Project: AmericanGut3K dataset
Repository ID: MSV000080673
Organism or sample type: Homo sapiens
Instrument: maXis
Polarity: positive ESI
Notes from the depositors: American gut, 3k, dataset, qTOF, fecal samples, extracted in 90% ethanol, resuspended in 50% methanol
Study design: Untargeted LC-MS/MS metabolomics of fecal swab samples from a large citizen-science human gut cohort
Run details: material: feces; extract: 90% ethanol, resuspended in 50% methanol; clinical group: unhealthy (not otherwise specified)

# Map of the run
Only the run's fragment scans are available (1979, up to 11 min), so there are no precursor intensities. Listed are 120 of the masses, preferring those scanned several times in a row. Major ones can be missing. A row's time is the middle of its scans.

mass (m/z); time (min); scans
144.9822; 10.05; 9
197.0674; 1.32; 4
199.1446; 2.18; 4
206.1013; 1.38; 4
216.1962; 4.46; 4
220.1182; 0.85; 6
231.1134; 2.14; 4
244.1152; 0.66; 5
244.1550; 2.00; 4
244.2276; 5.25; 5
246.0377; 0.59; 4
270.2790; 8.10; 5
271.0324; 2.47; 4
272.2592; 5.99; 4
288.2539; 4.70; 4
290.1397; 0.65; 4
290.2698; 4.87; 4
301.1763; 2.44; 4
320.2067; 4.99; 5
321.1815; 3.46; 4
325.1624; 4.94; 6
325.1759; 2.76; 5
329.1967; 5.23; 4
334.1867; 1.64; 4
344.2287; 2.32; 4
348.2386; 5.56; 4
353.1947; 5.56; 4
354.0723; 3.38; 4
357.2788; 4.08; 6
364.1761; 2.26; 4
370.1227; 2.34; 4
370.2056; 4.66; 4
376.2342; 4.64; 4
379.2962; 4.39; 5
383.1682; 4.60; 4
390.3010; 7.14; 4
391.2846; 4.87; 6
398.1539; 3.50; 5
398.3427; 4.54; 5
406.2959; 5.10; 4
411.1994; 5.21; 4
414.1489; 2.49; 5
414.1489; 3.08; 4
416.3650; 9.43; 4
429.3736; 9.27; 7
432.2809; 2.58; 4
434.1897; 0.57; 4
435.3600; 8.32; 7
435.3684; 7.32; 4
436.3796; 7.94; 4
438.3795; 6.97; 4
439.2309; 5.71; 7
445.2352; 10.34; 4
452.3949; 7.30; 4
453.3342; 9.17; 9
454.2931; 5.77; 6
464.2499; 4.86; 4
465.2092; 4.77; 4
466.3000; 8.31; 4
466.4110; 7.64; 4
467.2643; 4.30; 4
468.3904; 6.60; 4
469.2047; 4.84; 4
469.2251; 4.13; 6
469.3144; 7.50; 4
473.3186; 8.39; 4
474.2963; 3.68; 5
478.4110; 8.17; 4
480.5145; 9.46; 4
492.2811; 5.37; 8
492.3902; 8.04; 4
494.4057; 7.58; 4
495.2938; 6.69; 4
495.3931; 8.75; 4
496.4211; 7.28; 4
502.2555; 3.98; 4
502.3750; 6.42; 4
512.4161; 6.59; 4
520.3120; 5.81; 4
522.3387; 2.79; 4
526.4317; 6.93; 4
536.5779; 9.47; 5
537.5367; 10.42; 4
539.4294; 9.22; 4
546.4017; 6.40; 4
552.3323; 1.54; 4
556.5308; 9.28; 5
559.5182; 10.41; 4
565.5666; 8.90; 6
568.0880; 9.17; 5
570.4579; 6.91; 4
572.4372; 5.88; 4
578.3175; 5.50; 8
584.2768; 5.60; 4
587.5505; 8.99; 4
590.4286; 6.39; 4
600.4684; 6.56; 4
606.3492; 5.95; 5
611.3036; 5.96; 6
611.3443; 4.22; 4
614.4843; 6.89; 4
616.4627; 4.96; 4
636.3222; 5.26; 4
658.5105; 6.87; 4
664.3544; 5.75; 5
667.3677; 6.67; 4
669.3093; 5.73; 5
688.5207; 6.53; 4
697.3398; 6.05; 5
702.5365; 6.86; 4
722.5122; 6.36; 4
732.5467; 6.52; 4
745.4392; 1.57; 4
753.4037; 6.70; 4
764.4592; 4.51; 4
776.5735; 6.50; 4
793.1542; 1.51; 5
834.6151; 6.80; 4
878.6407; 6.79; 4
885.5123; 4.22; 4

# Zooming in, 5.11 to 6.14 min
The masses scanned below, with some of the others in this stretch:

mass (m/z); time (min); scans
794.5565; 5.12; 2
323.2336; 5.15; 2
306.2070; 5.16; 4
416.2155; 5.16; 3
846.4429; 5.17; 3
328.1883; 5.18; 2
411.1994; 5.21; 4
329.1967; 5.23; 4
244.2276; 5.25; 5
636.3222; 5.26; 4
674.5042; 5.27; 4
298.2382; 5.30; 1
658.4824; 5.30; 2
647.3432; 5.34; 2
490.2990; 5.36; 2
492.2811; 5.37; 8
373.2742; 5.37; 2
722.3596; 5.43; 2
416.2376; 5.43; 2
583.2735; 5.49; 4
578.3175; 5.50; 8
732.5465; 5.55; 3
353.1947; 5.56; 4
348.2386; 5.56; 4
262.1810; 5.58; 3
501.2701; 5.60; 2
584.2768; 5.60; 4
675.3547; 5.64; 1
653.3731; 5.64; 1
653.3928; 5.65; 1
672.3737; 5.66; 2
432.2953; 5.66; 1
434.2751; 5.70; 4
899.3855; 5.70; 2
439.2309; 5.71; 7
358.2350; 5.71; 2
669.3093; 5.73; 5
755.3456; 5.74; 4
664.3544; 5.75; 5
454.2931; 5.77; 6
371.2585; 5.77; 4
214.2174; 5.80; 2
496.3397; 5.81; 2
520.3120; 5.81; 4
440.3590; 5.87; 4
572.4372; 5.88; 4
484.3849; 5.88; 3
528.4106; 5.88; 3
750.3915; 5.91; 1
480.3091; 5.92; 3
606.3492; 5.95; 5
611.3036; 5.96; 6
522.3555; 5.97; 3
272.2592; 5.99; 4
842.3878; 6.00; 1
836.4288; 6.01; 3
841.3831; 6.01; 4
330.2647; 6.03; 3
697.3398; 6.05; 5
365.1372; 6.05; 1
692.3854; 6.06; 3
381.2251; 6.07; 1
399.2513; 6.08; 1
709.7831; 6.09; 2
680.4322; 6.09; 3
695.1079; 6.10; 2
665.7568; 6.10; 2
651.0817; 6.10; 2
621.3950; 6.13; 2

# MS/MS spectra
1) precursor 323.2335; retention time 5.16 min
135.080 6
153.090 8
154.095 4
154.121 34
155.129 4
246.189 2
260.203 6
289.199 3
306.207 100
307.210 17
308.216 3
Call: Tentative composition C18H31N2O3+. This ion alone may not settle the call. Estimated probability 0.80.
Peak formulas, by exact mass: 135.080 = C9H11O+ | 153.090 = C9H13O2+ | 154.121 = C9H16NO+ | 306.207 = C18H28NO3+

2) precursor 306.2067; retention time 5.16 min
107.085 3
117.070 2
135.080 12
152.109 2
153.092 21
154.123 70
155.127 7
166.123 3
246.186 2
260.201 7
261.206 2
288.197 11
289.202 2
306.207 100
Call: Composition C18H28NO3+; not identified further. Estimated probability 1.00.
Peak formulas, by exact mass: 135.080 = C9H11O+ | 153.092 = C9H13O2+ | 154.123 = C9H16NO+ | 260.201 = C17H26NO+ | 288.197 = C18H26NO2+ | 306.207 = C18H28NO3+ precursor

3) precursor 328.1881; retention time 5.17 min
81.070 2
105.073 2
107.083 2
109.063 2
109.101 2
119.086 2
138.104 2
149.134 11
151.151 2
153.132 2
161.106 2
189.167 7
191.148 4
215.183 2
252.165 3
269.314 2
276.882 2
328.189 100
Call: Composition C18H27NNaO3+; not identified further. This ion alone may not settle the call.

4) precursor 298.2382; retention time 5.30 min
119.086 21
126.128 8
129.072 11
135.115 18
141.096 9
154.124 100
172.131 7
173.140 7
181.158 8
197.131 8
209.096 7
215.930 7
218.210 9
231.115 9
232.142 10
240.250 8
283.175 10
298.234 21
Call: Tentative composition C17H32NO3+.

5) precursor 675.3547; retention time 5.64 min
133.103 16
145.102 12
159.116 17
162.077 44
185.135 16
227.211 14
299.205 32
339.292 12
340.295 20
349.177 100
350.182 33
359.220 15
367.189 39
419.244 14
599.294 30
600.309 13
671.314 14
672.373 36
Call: Small ions: 159.116 C12H15+. No confident formula. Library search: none.

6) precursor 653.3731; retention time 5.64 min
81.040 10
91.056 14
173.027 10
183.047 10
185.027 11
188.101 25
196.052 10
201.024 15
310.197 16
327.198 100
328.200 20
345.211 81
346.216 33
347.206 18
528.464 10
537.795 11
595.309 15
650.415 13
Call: No confident formula. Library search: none.

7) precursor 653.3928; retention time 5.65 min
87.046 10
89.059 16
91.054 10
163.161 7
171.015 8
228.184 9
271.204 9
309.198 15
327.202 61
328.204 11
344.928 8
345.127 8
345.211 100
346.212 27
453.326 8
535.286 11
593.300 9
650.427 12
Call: The ion at 327.202 would be the monomer if this is a proton-bound dimer. Small ions: 91.054 C7H7+, 89.059 C4H9O2+. Often a marker: 89.059 (polyethylene glycol unit); isomers are possible. No confident formula. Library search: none.

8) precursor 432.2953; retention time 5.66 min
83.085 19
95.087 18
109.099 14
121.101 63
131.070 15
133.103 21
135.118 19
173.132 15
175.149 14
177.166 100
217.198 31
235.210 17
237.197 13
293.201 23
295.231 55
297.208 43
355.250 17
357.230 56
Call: Tentative composition C22H42NO7+.

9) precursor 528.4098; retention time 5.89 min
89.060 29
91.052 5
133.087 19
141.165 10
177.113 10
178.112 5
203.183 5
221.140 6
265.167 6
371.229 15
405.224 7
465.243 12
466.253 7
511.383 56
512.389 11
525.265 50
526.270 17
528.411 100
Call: Tentative composition C26H58NO9+. This scan alone may not settle the call.

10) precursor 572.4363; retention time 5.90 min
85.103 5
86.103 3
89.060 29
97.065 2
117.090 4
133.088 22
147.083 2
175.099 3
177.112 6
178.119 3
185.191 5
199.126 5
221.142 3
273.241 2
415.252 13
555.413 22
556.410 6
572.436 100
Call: Composition C28H62NO10+; not identified further. Estimated probability 0.99.
Peak formulas, by exact mass: 89.060 = C4H9O2+ | 97.065 = C6H9O+ | 117.090 = C6H13O2+ | 177.112 = C8H17O4+ | 273.241 = C16H33O3+ | 415.252 = C18H39O10+ | 572.436 = C28H62NO10+ precursor

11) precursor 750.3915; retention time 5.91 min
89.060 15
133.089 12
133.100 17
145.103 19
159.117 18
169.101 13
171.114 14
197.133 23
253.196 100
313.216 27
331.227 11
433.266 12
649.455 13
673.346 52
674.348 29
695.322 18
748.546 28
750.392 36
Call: Tentative composition C35H60NO16+. Estimated probability 0.51.
Peak formulas, by exact mass: 89.060 = C4H9O2+ | 159.117 = C12H15+ | 169.101 = C13H13+ | 197.133 = C15H17+ | 253.196 = C19H25+ | 313.216 = C21H29O2+ | 331.227 = C21H31O3+ | 673.346 = C33H53O14+ | 674.348 = C33H54O14+• | 750.392 = C35H60NO16+ precursor

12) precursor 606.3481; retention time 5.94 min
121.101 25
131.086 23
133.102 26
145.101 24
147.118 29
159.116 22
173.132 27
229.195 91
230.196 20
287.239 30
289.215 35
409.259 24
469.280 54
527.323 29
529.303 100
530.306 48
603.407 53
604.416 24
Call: Tentative composition C29H52NO12+. This scan alone may not settle the call.

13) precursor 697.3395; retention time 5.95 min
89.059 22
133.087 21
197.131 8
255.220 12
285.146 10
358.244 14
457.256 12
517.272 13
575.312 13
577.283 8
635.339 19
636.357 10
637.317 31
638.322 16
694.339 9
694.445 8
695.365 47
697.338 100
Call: Tentative composition C33H54NaO14+. This scan alone may not settle the call.

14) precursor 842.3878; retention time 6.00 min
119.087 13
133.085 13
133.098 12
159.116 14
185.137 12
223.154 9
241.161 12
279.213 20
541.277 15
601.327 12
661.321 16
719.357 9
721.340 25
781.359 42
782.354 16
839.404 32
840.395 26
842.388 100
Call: Tentative composition C41H54N8NaO10+. The selected precursor is its M+1 isotope peak. Estimated probability 0.57.

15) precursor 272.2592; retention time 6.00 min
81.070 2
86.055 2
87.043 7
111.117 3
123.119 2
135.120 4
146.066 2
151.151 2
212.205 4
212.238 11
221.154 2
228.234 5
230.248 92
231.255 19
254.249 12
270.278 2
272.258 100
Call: Ion C16H34NO2+, likely [M+H]+ of C16H33NO2; structure open. This scan alone may not settle the call. Estimated probability 0.89.
Peak formulas, by exact mass: 212.238 = C14H30N+ | 230.248 = C14H32NO+ | 254.249 = C16H32NO+ | 272.258 = C16H34NO2+ precursor
Possible structures for C16H33NO2 [M+H]+ (probability): CC(=O)NCCCCCCCCCCCCCCO (in silico) (0.06) | CCCCCCCCCCCCC(CO)NC(C)=O (in silico) (0.04) | not listed (0.90)

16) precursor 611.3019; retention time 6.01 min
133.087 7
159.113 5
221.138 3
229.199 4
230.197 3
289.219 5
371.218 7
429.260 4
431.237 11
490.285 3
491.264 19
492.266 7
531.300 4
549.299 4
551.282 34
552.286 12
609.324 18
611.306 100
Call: Ion C29H48NaO12+, likely [M+Na]+ of C29H48O12; structure open. This scan alone may not settle the call. Estimated probability 0.79.
Peak formulas, by exact mass: 221.138 = C10H21O5+ | 371.218 = C21H32NaO4+ | 431.237 = C23H36NaO6+ | 491.264 = C27H39O8+ | 549.299 = C28H46NaO9+ | 551.282 = C27H44NaO10+ | 611.306 = C29H48NaO12+ precursor

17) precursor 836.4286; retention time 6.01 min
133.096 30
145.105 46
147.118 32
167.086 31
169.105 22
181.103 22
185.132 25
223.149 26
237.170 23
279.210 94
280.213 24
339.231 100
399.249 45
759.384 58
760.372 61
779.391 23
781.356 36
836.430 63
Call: Tentative composition C39H66NO18+. This ion alone may not settle the call. Estimated probability 0.63.
Peak formulas, by exact mass: 167.086 = C13H11+ | 185.132 = C14H17+ | 223.149 = C17H19+ | 237.170 = C11H25O5+ | 279.210 = C21H27+ | 339.231 = C23H31O2+ | 759.384 = C33H61NO18+• | 760.372 = C36H58NO16+ | 779.391 = C36H61NO17+• | 836.430 = C39H66NO18+ precursor

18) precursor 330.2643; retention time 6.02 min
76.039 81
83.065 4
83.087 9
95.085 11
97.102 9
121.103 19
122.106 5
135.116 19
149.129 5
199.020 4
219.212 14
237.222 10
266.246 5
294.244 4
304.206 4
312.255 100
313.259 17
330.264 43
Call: Composition C18H36NO4+; not identified further. This scan alone may not settle the call.

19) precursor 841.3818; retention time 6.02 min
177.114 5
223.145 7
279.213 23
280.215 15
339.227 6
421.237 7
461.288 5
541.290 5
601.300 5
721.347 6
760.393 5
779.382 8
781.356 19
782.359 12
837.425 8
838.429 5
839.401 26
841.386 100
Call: Tentative composition C41H54N8NaO10+. This scan alone may not settle the call. Estimated probability 0.70.
Peak formulas, by exact mass: 779.382 = C40H52N8NaO7+ | 781.356 = C40H50N6NaO9+ | 782.359 = C40H51N6NaO9+• | 841.386 = C41H54N8NaO10+ precursor

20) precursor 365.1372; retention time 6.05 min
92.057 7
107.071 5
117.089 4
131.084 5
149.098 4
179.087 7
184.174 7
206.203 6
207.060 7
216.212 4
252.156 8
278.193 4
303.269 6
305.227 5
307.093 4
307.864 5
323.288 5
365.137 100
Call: Tentative composition C20H22NaO5+. This ion alone may not settle the call.

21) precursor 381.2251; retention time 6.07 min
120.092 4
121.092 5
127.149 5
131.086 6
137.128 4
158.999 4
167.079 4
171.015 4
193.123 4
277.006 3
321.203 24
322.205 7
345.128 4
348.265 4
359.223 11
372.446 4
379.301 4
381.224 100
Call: Tentative composition C19H34NaO6+. This scan alone may not settle the call.

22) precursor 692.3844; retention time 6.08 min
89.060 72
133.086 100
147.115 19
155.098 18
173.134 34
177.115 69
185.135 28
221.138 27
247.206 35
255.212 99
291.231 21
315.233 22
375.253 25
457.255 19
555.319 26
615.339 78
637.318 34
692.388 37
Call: Tentative composition C33H58NO14+. Estimated probability 0.65.
Peak formulas, by exact mass: 89.060 = C4H9O2+ | 177.115 = C11H15NO+• | 221.138 = C10H21O5+ | 247.206 = C17H27O+ | 291.231 = C19H31O2+ | 375.253 = C23H35O4+ | 615.339 = C31H51O12+ | 692.388 = C33H58NO14+ precursor

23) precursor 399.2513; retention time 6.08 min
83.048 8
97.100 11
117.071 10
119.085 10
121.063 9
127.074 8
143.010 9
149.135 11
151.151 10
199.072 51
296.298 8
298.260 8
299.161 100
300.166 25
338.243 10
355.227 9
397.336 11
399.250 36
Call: Tentatively Tri(butoxyethyl)phosphate, CCCCOCCOP(=O)(OCCOCCCC)OCCOCCCC or a related isomer (C18H39O7P, [M+H]+). Estimated probability 0.60. Class: Organic phosphoric acids and derivatives. This scan alone may not settle the call.
Peak formulas, by exact mass: 83.048 = C5H7O+ | 119.085 = C9H11+ | 127.074 = C7H11O2+ | 143.010 = C2H8O5P+ | 199.072 = C6H16O5P+ | 299.161 = C12H28O6P+ | 399.250 = C18H40O7P+ precursor
Possible structures for C18H39O7P [M+H]+ (probability): Tri(butoxyethyl)phosphate, CCCCOCCOP(=O)(OCCOCCCC)OCCOCCCC (0.50) | tris[1-(2-methylpropoxy)ethyl] phosphate, CC(C)COC(C)OP(=O)(OC(C)OCC(C)C)OC(C)OCC(C)C (0.09) | tris(1-propoxypropyl) phosphate, CCCOC(CC)OP(=O)(OC(CC)OCCC)OC(CC)OCCC (0.05) | not listed (0.36)

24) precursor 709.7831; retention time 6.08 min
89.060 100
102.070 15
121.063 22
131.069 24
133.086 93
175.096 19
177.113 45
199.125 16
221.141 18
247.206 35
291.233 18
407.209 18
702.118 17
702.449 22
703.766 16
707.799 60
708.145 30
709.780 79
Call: Small ions: 89.060 C4H9O2+. Often a marker: 89.060 (polyethylene glycol unit); isomers are possible. No confident formula. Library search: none.

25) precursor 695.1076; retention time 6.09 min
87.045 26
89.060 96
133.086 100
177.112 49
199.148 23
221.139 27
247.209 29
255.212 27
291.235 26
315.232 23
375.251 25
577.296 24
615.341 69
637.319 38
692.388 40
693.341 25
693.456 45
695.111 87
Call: Small ions: 89.060 C4H9O2+. Often a marker: 89.060 (polyethylene glycol unit); isomers are possible. No confident formula. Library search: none.

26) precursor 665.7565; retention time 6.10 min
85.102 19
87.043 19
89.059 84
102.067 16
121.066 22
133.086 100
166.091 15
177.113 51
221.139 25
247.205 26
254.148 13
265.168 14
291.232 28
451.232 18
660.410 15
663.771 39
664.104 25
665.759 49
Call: Small ions: 89.059 C4H9O2+, 87.043 C4H7O2+, 85.102 C6H13+. Often a marker: 89.059 (polyethylene glycol unit); isomers are possible. No confident formula. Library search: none.

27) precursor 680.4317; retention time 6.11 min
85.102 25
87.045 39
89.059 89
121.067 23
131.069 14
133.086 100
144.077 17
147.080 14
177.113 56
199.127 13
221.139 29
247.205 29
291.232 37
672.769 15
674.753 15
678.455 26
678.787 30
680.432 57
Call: Small ions: 89.059 C4H9O2+, 87.045 C4H7O2+, 85.102 C6H13+. Often a marker: 89.059 (polyethylene glycol unit); isomers are possible. No confident formula. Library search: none.

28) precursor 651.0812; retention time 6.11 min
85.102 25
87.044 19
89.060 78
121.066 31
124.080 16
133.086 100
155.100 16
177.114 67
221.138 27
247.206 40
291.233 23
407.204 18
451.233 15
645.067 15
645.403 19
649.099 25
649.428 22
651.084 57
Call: Small ions: 89.060 C4H9O2+, 87.044 C4H7O2+, 85.102 C6H13+. Often a marker: 89.060 (polyethylene glycol unit); isomers are possible. No confident formula. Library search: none.

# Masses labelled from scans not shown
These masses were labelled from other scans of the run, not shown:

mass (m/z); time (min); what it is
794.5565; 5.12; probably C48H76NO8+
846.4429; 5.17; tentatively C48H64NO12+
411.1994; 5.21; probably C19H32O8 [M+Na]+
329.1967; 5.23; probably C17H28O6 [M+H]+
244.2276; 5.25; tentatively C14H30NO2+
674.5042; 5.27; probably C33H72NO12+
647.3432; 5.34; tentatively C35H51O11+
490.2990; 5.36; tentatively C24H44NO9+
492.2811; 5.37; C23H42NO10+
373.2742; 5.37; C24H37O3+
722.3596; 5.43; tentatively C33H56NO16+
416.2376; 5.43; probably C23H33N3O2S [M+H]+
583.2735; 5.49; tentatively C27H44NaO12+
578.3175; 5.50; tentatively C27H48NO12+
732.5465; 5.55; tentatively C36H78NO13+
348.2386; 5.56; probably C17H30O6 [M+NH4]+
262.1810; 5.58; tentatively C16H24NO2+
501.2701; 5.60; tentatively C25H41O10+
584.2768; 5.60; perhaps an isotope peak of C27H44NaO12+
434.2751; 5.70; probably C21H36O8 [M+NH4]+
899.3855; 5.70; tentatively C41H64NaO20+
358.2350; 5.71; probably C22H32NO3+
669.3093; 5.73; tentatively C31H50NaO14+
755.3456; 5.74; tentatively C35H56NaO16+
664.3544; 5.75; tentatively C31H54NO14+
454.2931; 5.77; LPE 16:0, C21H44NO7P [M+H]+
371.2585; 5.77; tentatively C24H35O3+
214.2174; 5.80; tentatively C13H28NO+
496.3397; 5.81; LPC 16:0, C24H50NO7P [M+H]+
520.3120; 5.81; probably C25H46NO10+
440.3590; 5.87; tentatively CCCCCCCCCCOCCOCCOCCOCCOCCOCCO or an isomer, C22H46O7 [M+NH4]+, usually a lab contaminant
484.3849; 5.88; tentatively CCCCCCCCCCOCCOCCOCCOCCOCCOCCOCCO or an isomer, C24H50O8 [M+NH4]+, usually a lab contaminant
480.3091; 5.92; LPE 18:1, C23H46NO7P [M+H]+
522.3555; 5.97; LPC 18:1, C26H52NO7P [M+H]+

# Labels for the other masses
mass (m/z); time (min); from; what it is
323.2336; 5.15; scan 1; tentatively C18H31N2O3+
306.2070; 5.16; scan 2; C18H28NO3+
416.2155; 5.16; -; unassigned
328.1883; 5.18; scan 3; probably C18H27NNaO3+
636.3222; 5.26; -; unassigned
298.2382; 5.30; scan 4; tentatively C17H32NO3+
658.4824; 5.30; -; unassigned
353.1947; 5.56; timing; probably [M+Na]+ of the molecule that gives 348.2386 (C17H30O6)
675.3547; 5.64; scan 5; unassigned
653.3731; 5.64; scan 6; unassigned
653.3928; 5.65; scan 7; unassigned
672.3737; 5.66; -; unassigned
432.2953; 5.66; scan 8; tentatively C22H42NO7+
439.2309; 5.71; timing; probably [M+Na]+ of the molecule that gives 434.2751 (C21H36O8)
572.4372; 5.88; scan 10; C28H62NO10+, in a PEG-type series, so probably a contaminant
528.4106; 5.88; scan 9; tentatively C26H58NO9+, in a PEG-type series, so probably a contaminant
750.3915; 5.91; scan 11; tentatively C35H60NO16+
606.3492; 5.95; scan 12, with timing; probably [M+NH4]+ of the molecule that gives 611.3036 (C29H48O12)
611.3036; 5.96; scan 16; probably C29H48O12 [M+Na]+
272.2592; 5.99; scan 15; probably C16H33NO2 [M+H]+
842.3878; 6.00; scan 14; perhaps an isotope peak of C41H54N8NaO10+
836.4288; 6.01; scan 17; tentatively C39H66NO18+
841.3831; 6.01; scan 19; tentatively C41H54N8NaO10+
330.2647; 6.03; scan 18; probably C18H36NO4+
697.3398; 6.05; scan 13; tentatively C33H54NaO14+
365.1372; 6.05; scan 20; tentatively C20H22NaO5+
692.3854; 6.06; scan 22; tentatively C33H58NO14+
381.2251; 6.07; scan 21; tentatively C19H34NaO6+
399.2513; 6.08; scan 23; tentatively Tri(butoxyethyl)phosphate or an isomer, C18H39O7P [M+H]+, usually a lab contaminant
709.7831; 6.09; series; likely an ethoxylated polymer, one of a series with steps of C2H4O
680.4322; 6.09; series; likely an ethoxylated polymer, one of a series with steps of C2H4O
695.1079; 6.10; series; likely an ethoxylated polymer, one of a series with steps of C2H4O
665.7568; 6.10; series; likely an ethoxylated polymer, one of a series with steps of C2H4O
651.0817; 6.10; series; likely an ethoxylated polymer, one of a series with steps of C2H4O
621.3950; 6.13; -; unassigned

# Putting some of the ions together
- At 5.56 min, 2 masses probably come from one molecule, C17H30O6: 348.2386 [M+NH4]+ and 353.1947 [M+Na]+.
- At 5.70 min, 2 masses probably come from one molecule, C21H36O8: 434.2751 [M+NH4]+ and 439.2309 [M+Na]+.
- At 5.96 min, 2 masses probably come from one molecule, C29H48O12: 611.3036 [M+Na]+ and 606.3492 [M+NH4]+.